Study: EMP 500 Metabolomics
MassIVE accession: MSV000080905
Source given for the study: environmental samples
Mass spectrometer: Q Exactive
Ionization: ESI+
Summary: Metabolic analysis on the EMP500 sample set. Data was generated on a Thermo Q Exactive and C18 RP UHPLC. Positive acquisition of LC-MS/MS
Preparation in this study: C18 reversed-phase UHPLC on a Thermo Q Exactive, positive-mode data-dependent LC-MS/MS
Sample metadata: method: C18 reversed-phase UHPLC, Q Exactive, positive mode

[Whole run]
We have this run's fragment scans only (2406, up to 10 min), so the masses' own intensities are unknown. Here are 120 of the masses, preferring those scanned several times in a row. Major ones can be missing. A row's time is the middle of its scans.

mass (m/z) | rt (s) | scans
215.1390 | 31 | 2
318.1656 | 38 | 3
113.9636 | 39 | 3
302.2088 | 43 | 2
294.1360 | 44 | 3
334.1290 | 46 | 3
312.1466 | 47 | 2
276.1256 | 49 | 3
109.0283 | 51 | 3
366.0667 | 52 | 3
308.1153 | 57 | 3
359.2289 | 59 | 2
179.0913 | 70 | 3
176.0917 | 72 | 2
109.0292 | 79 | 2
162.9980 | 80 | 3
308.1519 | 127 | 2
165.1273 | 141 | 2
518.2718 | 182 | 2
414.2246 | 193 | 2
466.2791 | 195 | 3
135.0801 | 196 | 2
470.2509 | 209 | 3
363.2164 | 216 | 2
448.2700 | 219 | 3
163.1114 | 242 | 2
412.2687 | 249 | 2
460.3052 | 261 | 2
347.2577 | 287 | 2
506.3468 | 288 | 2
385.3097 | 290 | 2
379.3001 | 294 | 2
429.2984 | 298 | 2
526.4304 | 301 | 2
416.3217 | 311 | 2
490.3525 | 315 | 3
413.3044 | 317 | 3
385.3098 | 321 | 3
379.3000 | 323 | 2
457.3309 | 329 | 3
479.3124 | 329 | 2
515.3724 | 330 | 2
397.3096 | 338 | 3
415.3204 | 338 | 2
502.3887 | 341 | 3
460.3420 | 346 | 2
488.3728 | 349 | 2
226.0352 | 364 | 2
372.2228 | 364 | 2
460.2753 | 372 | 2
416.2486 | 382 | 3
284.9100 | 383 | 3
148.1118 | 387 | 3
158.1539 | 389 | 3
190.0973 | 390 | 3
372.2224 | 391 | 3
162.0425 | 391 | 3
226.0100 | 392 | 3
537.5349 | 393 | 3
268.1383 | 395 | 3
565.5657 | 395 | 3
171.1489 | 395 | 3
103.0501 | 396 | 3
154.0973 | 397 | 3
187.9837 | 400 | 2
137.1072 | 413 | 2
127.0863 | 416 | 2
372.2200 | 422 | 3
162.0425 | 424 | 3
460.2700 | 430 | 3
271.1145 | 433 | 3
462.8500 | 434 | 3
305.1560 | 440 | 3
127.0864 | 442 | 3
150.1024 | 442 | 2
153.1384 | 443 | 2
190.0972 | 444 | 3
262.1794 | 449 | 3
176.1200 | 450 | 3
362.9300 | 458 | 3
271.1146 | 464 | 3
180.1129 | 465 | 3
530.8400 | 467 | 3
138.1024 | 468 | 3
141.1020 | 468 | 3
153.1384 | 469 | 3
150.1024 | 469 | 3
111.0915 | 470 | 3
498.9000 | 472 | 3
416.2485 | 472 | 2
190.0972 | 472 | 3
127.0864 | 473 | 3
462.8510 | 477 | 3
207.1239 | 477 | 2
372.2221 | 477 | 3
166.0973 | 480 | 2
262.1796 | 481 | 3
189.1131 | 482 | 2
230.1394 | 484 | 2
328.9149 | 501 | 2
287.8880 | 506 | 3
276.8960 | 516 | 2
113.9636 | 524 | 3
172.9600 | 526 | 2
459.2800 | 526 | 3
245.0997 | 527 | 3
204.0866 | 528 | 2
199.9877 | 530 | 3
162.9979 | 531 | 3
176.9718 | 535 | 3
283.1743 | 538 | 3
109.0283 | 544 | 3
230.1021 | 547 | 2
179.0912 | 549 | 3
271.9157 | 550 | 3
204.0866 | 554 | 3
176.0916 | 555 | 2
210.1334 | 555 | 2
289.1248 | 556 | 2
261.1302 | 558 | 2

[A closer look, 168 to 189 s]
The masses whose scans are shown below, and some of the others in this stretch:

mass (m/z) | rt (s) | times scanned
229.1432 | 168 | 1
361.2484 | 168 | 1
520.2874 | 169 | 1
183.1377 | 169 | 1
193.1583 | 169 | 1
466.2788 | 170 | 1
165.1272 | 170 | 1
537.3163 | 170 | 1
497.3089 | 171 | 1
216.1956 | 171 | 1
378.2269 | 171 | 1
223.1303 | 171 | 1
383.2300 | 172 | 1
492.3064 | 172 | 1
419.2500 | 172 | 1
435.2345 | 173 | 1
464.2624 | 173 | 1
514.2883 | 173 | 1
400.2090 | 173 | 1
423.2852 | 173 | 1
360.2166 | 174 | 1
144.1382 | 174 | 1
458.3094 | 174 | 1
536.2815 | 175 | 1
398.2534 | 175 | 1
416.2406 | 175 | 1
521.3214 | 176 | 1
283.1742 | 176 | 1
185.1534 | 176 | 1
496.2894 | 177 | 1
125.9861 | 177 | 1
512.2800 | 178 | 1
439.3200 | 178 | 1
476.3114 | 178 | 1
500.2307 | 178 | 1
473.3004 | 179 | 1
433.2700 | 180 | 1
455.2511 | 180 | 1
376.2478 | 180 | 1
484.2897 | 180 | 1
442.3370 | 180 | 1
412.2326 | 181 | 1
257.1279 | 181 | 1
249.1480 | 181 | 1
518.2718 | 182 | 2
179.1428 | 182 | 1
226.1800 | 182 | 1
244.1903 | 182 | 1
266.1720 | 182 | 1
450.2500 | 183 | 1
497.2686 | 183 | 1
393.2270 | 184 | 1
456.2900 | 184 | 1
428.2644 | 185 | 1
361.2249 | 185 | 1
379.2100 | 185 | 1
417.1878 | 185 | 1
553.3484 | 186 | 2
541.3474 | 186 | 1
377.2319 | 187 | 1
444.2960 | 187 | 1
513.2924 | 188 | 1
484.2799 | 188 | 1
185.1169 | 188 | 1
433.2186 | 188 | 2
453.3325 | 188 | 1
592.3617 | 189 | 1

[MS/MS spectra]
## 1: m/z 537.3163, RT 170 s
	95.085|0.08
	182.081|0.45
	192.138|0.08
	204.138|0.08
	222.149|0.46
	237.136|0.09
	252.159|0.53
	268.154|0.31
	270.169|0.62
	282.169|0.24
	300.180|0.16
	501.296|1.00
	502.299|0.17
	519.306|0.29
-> Level 4: C28H45N2O8+.
Peak assignments:
- 95.085: C7H11+
- 182.081: C9H12NO3+
- 192.138: C12H18NO+
- 204.138: C13H18NO+
- 222.149: C13H20NO2+
- 252.159: C14H22NO3+
- 268.154: C14H22NO4+
- 270.169: C14H24NO4+
- 282.169: C15H24NO4+
- 300.180: C15H26NO5+
- 501.296: C28H41N2O6+
- 519.306: C28H43N2O7+

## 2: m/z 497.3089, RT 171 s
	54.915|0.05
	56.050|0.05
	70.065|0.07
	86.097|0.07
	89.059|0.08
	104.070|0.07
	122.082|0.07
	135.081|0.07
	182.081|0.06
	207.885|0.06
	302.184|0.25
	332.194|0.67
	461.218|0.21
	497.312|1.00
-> Tentative composition C26H42N4NaO4+.
Peak assignments:
- 56.050: C3H6N+
- 70.065: C4H8N+
- 86.097: C5H12N+
- 104.070: C4H10NO2+
- 122.082: C4H12NO3+
- 135.081: C9H11O+
- 182.081: C9H12NO3+
- 302.184: C15H25N3NaO2+
- 332.194: C16H27N3NaO3+
- 497.312: C26H42N4NaO4+ precursor

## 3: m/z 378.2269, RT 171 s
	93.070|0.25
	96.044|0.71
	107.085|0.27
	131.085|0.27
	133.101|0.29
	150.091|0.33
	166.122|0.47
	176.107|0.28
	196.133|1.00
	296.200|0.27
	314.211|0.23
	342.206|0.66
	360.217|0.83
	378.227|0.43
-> Ion formula C21H32NO5+; adduct and structure open.
Peak assignments:
- 93.070: C7H9+
- 96.044: C5H6NO+
- 107.085: C8H11+
- 131.085: C10H11+
- 133.101: C10H13+
- 150.091: C9H12NO+
- 166.122: C10H16NO+
- 176.107: C11H14NO+
- 196.133: C11H18NO2+
- 296.200: C20H26NO+
- 314.211: C20H28NO2+
- 342.206: C21H28NO3+
- 360.217: C21H30NO4+
- 378.227: C21H32NO5+ precursor

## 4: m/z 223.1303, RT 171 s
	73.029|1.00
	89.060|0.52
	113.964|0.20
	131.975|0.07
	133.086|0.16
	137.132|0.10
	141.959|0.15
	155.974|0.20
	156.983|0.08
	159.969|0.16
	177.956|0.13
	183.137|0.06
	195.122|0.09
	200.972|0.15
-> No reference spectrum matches. No formula scored well. By mass alone: 137.132 C10H17+, 89.060 C4H9O2+, 73.029 C3H5O2+. Commonly read as 89.060 (polyethylene glycol unit), though other structures fit.

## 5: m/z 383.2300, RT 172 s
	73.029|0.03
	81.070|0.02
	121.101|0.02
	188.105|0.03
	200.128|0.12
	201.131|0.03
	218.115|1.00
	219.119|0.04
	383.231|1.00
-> Tentative composition C21H32N2NaO3+.
Peak assignments:
- 200.128: C10H18NO3+
- 218.115: C11H17NNaO2+
- 383.231: C21H32N2NaO3+ precursor

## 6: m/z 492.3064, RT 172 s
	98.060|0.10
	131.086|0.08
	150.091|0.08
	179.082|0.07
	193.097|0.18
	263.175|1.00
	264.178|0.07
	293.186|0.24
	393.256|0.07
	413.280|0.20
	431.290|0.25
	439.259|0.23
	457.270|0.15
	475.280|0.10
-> Ion formula C26H42N3O6+; adduct and structure open.
Peak assignments:
- 98.060: C5H8NO+
- 131.086: C10H11+
- 150.091: C9H12NO+
- 179.082: C9H11N2O2+
- 193.097: C10H13N2O2+
- 263.175: C15H23N2O2+
- 293.186: C16H25N2O3+
- 413.280: C25H37N2O3+
- 431.290: C25H39N2O4+
- 439.259: C26H35N2O4+
- 457.270: C26H37N2O5+
- 475.280: C26H39N2O6+

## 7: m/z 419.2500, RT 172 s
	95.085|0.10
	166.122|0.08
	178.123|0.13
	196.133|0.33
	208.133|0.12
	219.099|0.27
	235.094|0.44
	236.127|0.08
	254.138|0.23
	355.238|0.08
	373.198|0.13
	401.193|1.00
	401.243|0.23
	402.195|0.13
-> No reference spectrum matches. No formula scored well. By mass alone: 166.122 C10H16NO+, 95.085 C7H11+.

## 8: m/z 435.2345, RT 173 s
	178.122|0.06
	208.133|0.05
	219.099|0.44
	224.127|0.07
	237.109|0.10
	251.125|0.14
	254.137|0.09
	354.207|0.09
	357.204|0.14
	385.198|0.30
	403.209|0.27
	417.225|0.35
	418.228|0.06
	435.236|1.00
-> Ion C22H36NaO7+, likely [M+Na]+ of C22H36O7; structure open.
Peak assignments:
- 219.099: C11H16NaO3+
- 237.109: C11H18NaO4+
- 251.125: C12H20NaO4+
- 357.204: C20H30NaO4+
- 403.209: C21H32NaO6+
- 417.225: C22H34NaO6+
- 435.236: C22H36NaO7+ precursor

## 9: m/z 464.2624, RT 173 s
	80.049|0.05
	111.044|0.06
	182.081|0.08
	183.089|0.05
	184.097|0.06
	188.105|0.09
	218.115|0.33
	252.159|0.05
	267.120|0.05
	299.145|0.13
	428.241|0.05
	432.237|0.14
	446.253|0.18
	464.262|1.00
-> Tentative composition C23H39NNaO7+. This ion alone may not settle the call.
Peak assignments:
- 80.049: C5H6N+
- 111.044: C6H7O2+
- 182.081: C9H12NO3+
- 183.089: C9H13NO3+•
- 184.097: C9H14NO3+
- 188.105: C10H15NNaO+
- 218.115: C11H17NNaO2+
- 252.159: C14H22NO3+
- 267.120: C12H20NaO5+
- 299.145: C13H24NaO6+
- 432.237: C22H35NNaO6+
- 446.253: C23H37NNaO6+
- 464.262: C23H39NNaO7+ precursor

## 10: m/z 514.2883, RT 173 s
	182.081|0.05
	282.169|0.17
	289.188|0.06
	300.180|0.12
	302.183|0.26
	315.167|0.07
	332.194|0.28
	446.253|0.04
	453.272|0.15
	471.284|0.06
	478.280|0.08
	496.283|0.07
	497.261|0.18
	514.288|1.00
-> Tentative composition C26H41N3NaO6+. This ion alone may not settle the call.
Peak assignments:
- 182.081: C9H12NO3+
- 282.169: C15H24NO4+
- 289.188: C15H26N2NaO2+
- 300.180: C15H26NO5+
- 302.183: C15H25N3NaO2+
- 315.167: C16H24N2NaO3+
- 332.194: C16H27N3NaO3+
- 453.272: C25H38N2NaO4+
- 471.284: C25H40N2NaO5+
- 497.261: C26H38N2NaO6+
- 514.288: C26H41N3NaO6+ precursor

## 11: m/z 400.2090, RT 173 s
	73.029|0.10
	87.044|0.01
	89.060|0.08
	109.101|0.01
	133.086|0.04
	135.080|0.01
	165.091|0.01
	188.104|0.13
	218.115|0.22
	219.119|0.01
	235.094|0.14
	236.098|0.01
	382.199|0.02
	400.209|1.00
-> Tentative composition C21H31NNaO5+.
Peak assignments:
- 73.029: C3H5O2+
- 135.080: C9H11O+
- 188.104: C10H15NNaO+
- 218.115: C11H17NNaO2+
- 235.094: C11H16NaO4+
- 382.199: C21H29NNaO4+
- 400.209: C21H31NNaO5+ precursor

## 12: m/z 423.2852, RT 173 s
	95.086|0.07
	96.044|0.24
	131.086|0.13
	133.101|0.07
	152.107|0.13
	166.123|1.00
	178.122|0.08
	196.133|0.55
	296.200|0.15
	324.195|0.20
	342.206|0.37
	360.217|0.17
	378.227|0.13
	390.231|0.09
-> Tentative composition C23H39N2O5+.
Peak assignments:
- 95.086: C7H11+
- 96.044: C5H6NO+
- 131.086: C10H11+
- 133.101: C10H13+
- 152.107: C9H14NO+
- 166.123: C10H16NO+
- 178.122: C11H16NO+
- 196.133: C11H18NO2+
- 296.200: C20H26NO+
- 324.195: C21H26NO2+
- 342.206: C21H28NO3+
- 360.217: C21H30NO4+
- 378.227: C21H32NO5+

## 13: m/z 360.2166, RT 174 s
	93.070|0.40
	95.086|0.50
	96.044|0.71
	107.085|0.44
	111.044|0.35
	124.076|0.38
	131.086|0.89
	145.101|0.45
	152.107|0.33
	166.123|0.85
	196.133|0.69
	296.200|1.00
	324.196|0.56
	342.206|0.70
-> Ion formula C21H30NO4+; adduct and structure open.
Peak assignments:
- 93.070: C7H9+
- 95.086: C7H11+
- 96.044: C5H6NO+
- 107.085: C8H11+
- 111.044: C6H7O2+
- 124.076: C7H10NO+
- 131.086: C10H11+
- 145.101: C11H13+
- 152.107: C9H14NO+
- 166.123: C10H16NO+
- 196.133: C11H18NO2+
- 296.200: C20H26NO+
- 324.196: C21H26NO2+
- 342.206: C21H28NO3+

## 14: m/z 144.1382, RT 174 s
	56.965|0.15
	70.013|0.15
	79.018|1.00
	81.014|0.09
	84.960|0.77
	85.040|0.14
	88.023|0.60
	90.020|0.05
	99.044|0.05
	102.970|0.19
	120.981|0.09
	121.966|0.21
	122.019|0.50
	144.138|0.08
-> Tentative composition C8H18NO+. Much of the strong signal is not assigned to this ion.

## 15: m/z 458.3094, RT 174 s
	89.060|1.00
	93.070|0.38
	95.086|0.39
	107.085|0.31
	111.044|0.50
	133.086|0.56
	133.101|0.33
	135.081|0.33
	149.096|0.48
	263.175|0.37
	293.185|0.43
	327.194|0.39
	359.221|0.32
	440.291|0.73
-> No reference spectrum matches. No formula scored well. By mass alone: 149.096 C10H13O+, 135.081 C9H11O+, 133.101 C10H13+, 133.086 C6H13O3+, 111.044 C6H7O2+, 107.085 C8H11+, 95.086 C7H11+, 93.070 C7H9+, 89.060 C4H9O2+. Commonly read as 133.086 (polyethylene glycol unit), 89.060 (polyethylene glycol unit), though other structures fit.

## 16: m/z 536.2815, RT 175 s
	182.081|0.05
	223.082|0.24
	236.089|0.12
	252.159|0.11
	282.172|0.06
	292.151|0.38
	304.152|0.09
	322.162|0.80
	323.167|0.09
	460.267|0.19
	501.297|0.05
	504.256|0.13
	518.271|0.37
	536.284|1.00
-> Ion C26H43NNaO9+, likely [M+Na]+ of C26H43NO9; structure open.
Peak assignments:
- 182.081: C9H12NO3+
- 223.082: C8H15O7+
- 236.089: C10H15NNaO4+
- 252.159: C14H22NO3+
- 292.151: C14H23NNaO4+
- 304.152: C15H23NNaO4+
- 322.162: C15H25NNaO5+
- 460.267: C24H39NNaO6+
- 504.256: C25H39NNaO8+
- 518.271: C26H41NNaO8+
- 536.284: C26H43NNaO9+ precursor

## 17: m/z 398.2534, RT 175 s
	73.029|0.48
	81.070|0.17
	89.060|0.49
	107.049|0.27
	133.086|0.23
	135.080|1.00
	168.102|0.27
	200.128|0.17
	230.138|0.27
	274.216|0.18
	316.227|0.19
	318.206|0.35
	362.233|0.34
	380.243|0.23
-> Ion formula C21H36NO6+; adduct and structure open.
Peak assignments:
- 73.029: C3H5O2+
- 81.070: C6H9+
- 107.049: C7H7O+
- 135.080: C9H11O+
- 168.102: C9H14NO2+
- 200.128: C10H18NO3+
- 230.138: C11H20NO4+
- 274.216: C18H28NO+
- 316.227: C20H30NO2+
- 318.206: C19H28NO3+
- 362.233: C21H32NO4+
- 380.243: C21H34NO5+

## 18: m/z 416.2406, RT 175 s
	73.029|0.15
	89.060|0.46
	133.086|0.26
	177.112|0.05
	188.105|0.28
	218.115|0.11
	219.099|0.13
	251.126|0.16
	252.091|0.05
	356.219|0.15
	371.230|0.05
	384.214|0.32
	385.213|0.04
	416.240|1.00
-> Ion C22H35NNaO5+, likely [M+Na]+ of C22H35NO5; structure open.
Peak assignments:
- 73.029: C3H5O2+
- 188.105: C10H15NNaO+
- 218.115: C11H17NNaO2+
- 219.099: C11H16NaO3+
- 251.126: C12H20NaO4+
- 356.219: C20H31NNaO3+
- 384.214: C21H31NNaO4+
- 416.240: C22H35NNaO5+ precursor

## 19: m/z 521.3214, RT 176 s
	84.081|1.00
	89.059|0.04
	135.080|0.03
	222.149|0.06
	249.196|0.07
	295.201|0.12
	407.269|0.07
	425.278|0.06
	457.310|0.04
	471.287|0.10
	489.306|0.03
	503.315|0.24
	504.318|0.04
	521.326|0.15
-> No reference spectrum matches. Ranked ion formulas (unconfirmed): C28H45N2O7+ 0.19. By mass alone: 84.081 C5H10N+. Commonly read as 84.081 (lysine or pipecolate immonium), though other structures fit.

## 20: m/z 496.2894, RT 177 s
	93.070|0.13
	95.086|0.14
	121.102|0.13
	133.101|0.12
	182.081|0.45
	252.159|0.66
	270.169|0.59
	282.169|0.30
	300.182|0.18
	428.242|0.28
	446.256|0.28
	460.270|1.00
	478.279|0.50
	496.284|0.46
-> Ion formula C26H42NO8+; adduct and structure open.
Peak assignments:
- 93.070: C7H9+
- 95.086: C7H11+
- 121.102: C9H13+
- 133.101: C10H13+
- 182.081: C9H12NO3+
- 252.159: C14H22NO3+
- 270.169: C14H24NO4+
- 282.169: C15H24NO4+
- 428.242: C25H34NO5+
- 460.270: C26H38NO6+
- 478.279: C26H40NO7+

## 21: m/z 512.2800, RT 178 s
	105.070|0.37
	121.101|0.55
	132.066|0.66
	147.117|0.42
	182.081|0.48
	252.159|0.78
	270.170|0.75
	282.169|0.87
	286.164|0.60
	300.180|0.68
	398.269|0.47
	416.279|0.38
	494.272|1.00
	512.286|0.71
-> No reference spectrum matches. Ranked ion formulas (unconfirmed): C24H43NNaO9+ 0.27. By mass alone: 147.117 C11H15+, 132.066 C5H10NO3+, 121.101 C9H13+, 105.070 C8H9+.

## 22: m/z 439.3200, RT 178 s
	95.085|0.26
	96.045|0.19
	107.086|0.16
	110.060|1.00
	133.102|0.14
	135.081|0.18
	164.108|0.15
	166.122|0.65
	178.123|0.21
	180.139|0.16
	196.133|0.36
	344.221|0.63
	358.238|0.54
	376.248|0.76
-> Ion formula C29H43O3+; adduct and structure open. A better scan would help confirm this. Much of the strong signal is not assigned to this ion.

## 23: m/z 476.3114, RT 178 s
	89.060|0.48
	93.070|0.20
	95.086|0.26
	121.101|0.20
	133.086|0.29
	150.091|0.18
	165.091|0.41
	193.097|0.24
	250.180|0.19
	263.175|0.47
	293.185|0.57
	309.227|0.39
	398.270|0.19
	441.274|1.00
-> Ion formula C26H42N3O5+; adduct and structure open.
Peak assignments:
- 93.070: C7H9+
- 95.086: C7H11+
- 121.101: C9H13+
- 150.091: C9H12NO+
- 165.091: C10H13O2+
- 193.097: C10H13N2O2+
- 250.180: C15H24NO2+
- 263.175: C15H23N2O2+
- 293.185: C16H25N2O3+
- 398.270: C25H36NO3+
- 441.274: C26H37N2O4+

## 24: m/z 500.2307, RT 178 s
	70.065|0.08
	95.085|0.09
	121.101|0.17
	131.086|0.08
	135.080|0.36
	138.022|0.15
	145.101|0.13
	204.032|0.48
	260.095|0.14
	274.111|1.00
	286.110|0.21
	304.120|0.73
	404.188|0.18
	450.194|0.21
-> Ion formula C24H38NO8S+; adduct and structure open.
Peak assignments:
- 70.065: C4H8N+
- 95.085: C7H11+
- 121.101: C9H13+
- 131.086: C10H11+
- 135.080: C9H11O+
- 138.022: C3H8NO3S+
- 145.101: C11H13+
- 204.032: C7H10NO4S+
- 260.095: C11H18NO4S+
- 274.111: C12H20NO4S+
- 286.110: C13H20NO4S+
- 304.120: C13H22NO5S+
- 404.188: C22H30NO4S+
- 450.194: C23H32NO6S+

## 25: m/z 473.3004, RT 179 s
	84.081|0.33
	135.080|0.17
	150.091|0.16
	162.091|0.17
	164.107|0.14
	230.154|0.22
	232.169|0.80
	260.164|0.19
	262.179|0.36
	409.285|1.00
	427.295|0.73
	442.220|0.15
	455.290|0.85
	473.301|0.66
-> Ion C27H41N2O5+, likely [M+H]+ of C27H40N2O5; structure open.
Peak assignments:
- 84.081: C5H10N+
- 135.080: C9H11O+
- 150.091: C9H12NO+
- 162.091: C10H12NO+
- 164.107: C10H14NO+
- 230.154: C15H20NO+
- 232.169: C15H22NO+
- 260.164: C16H22NO2+
- 262.179: C16H24NO2+
- 409.285: C26H37N2O2+
- 427.295: C26H39N2O3+
- 455.290: C27H39N2O4+
- 473.301: C27H41N2O5+ precursor

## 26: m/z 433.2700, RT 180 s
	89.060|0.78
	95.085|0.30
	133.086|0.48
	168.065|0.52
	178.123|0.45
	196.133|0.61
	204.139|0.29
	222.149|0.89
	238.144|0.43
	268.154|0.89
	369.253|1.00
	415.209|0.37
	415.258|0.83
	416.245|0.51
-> Tentative composition C24H37N2O5+.
Peak assignments:
- 95.085: C7H11+
- 168.065: C8H10NO3+
- 178.123: C11H16NO+
- 196.133: C11H18NO2+
- 204.139: C13H18NO+
- 222.149: C13H20NO2+
- 238.144: C13H20NO3+
- 268.154: C14H22NO4+
- 369.253: C23H33N2O2+
- 415.258: C24H35N2O4+

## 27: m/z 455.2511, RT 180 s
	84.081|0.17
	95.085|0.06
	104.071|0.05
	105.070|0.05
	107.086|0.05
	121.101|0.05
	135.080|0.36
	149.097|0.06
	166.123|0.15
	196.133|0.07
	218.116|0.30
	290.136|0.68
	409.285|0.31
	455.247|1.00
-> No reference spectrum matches. No formula scored well. By mass alone: 166.123 C10H16NO+, 149.097 C10H13O+, 135.080 C9H11O+, 121.101 C9H13+, 107.086 C8H11+, 105.070 C8H9+, 104.071 C4H10NO2+, 95.085 C7H11+, 84.081 C5H10N+. Commonly read as 84.081 (lysine or pipecolate immonium), though other structures fit.

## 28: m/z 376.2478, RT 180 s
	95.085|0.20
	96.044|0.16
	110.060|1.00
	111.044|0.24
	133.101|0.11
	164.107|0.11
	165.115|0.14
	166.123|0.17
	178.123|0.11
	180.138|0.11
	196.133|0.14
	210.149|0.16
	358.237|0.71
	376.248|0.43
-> Ion formula C22H34NO4+; adduct and structure open.
Peak assignments:
- 95.085: C7H11+
- 96.044: C5H6NO+
- 110.060: C6H8NO+
- 111.044: C6H7O2+
- 133.101: C10H13+
- 164.107: C10H14NO+
- 165.115: C10H15NO+•
- 166.123: C10H16NO+
- 178.123: C11H16NO+
- 180.138: C11H18NO+
- 196.133: C11H18NO2+
- 210.149: C12H20NO2+
- 358.237: C22H32NO3+
- 376.248: C22H34NO4+ precursor

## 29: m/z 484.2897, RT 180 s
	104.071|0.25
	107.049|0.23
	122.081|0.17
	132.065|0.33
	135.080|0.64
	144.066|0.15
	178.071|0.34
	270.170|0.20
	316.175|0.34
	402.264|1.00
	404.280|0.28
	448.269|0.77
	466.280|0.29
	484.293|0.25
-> Ion formula C25H42NO8+; adduct and structure open.
Peak assignments:
- 104.071: C4H10NO2+
- 107.049: C7H7O+
- 122.081: C4H12NO3+
- 132.065: C5H10NO3+
- 135.080: C9H11O+
- 144.066: C6H10NO3+
- 178.071: C6H12NO5+
- 270.170: C14H24NO4+
- 316.175: C15H26NO6+
- 402.264: C24H36NO4+
- 404.280: C24H38NO4+
- 448.269: C25H38NO6+
- 466.280: C25H40NO7+
- 484.293: C25H42NO8+ precursor

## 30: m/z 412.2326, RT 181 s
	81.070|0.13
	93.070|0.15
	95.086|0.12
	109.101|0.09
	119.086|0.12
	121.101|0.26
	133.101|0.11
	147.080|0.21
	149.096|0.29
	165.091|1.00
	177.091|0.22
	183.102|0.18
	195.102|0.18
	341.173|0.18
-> Ion C21H34NO7+, likely [M+NH4]+ of C21H30O7; structure open.
Peak assignments:
- 81.070: C6H9+
- 93.070: C7H9+
- 95.086: C7H11+
- 109.101: C8H13+
- 119.086: C9H11+
- 121.101: C9H13+
- 133.101: C10H13+
- 147.080: C10H11O+
- 149.096: C10H13O+
- 165.091: C10H13O2+
- 177.091: C11H13O2+
- 183.102: C10H15O3+
- 195.102: C11H15O3+
- 341.173: C21H25O4+

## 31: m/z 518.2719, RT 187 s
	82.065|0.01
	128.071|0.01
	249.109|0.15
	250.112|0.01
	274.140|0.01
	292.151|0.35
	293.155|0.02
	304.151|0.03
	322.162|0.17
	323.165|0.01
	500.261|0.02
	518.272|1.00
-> Ion C26H41NNaO8+, likely [M+Na]+ of C26H41NO8; structure open.
Peak assignments:
- 128.071: C6H10NO2+
- 249.109: C12H18NaO4+
- 292.151: C14H23NNaO4+
- 304.151: C15H23NNaO4+
- 322.162: C15H25NNaO5+
- 500.261: C26H39NNaO7+
- 518.272: C26H41NNaO8+ precursor

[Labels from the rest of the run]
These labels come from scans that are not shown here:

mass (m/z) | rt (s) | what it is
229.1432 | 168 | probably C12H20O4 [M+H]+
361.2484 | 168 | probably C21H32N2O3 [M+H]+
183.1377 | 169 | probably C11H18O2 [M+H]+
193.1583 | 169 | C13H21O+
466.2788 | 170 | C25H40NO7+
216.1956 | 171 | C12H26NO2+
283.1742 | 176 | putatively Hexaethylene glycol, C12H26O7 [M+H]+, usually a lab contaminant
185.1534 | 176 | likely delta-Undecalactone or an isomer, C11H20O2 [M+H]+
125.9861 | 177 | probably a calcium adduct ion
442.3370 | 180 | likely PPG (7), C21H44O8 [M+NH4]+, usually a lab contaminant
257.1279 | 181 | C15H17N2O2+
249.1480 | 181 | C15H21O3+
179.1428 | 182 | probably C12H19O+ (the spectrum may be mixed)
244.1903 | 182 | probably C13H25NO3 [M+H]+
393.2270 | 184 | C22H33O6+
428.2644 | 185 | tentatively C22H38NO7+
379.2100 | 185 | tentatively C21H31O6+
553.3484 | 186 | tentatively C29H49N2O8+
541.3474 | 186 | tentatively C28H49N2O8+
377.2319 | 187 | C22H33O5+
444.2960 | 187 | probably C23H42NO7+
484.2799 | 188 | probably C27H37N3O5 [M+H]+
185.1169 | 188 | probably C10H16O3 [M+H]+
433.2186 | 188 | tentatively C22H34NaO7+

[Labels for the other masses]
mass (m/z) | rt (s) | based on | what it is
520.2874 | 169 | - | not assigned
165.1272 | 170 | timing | probably [M+H-H2O]+ of the molecule that gives 183.1377 (C11H18O2)
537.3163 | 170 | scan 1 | C28H45N2O8+
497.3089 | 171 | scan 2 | tentatively C26H42N4NaO4+
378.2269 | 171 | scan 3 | C21H32NO5+
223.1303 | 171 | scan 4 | not assigned
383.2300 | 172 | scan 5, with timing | probably [M+Na]+ of the molecule that gives 361.2484 (C21H32N2O3)
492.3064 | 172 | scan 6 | C26H42N3O6+
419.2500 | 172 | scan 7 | not assigned
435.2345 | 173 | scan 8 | probably C22H36O7 [M+Na]+
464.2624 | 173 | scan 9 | tentatively C23H39NNaO7+
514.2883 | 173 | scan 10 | tentatively C26H41N3NaO6+
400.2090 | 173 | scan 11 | tentatively C21H31NNaO5+
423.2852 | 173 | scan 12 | tentatively C23H39N2O5+
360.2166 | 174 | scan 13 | C21H30NO4+
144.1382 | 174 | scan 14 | tentatively C8H18NO+ (the spectrum may be mixed)
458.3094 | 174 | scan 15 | not assigned
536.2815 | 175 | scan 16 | probably C26H43NO9 [M+Na]+
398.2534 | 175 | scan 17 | C21H36NO6+
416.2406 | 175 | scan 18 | probably C22H35NO5 [M+Na]+
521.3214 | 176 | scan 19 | not assigned
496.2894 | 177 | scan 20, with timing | probably [M+H]+ of the molecule that gives 518.2718 (C26H41NO8)
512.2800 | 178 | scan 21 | not assigned
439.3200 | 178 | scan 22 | probably C29H43O3+ (the spectrum may be mixed)
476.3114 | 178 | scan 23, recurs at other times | C26H42N3O5+ (perhaps background, or a peak's tail)
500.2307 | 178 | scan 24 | C24H38NO8S+
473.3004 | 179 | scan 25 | probably C27H40N2O5 [M+H]+
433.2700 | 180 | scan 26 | tentatively C24H37N2O5+
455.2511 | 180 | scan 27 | not assigned
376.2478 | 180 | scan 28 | C22H34NO4+
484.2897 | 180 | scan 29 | C25H42NO8+
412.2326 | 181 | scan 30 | probably C21H30O7 [M+NH4]+
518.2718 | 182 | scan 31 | probably C26H41NO8 [M+Na]+
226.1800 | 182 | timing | probably [M+H-H2O]+ of the molecule that gives 244.1903 (C13H25NO3)
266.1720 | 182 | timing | probably [M+Na]+ of the molecule that gives 244.1903 (C13H25NO3)
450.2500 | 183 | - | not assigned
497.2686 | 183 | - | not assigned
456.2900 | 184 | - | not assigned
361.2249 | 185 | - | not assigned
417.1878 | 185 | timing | probably [M+Na]+ of the molecule that gives 412.2326 (C21H30O7)
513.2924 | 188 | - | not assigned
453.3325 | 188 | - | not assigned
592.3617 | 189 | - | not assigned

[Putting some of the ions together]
- At 168 s, 2 masses probably come from one molecule, C21H32N2O3: 361.2484 [M+H]+ and 383.2300 [M+Na]+.
- At 169 s, 2 masses probably come from one molecule, C11H18O2: 183.1377 [M+H]+ and 165.1272 [M+H-H2O]+.
- At 181 s, 2 masses probably come from one molecule, C21H30O7: 412.2326 [M+NH4]+ and 417.1878 [M+Na]+.
- At 182 s, 2 masses probably come from one molecule, C26H41NO8: 518.2718 [M+Na]+ and 496.2894 [M+H]+.
- At 182 s, 3 masses probably come from one molecule, C13H25NO3: 244.1903 [M+H]+, 266.1720 [M+Na]+ and 226.1800 [M+H-H2O]+.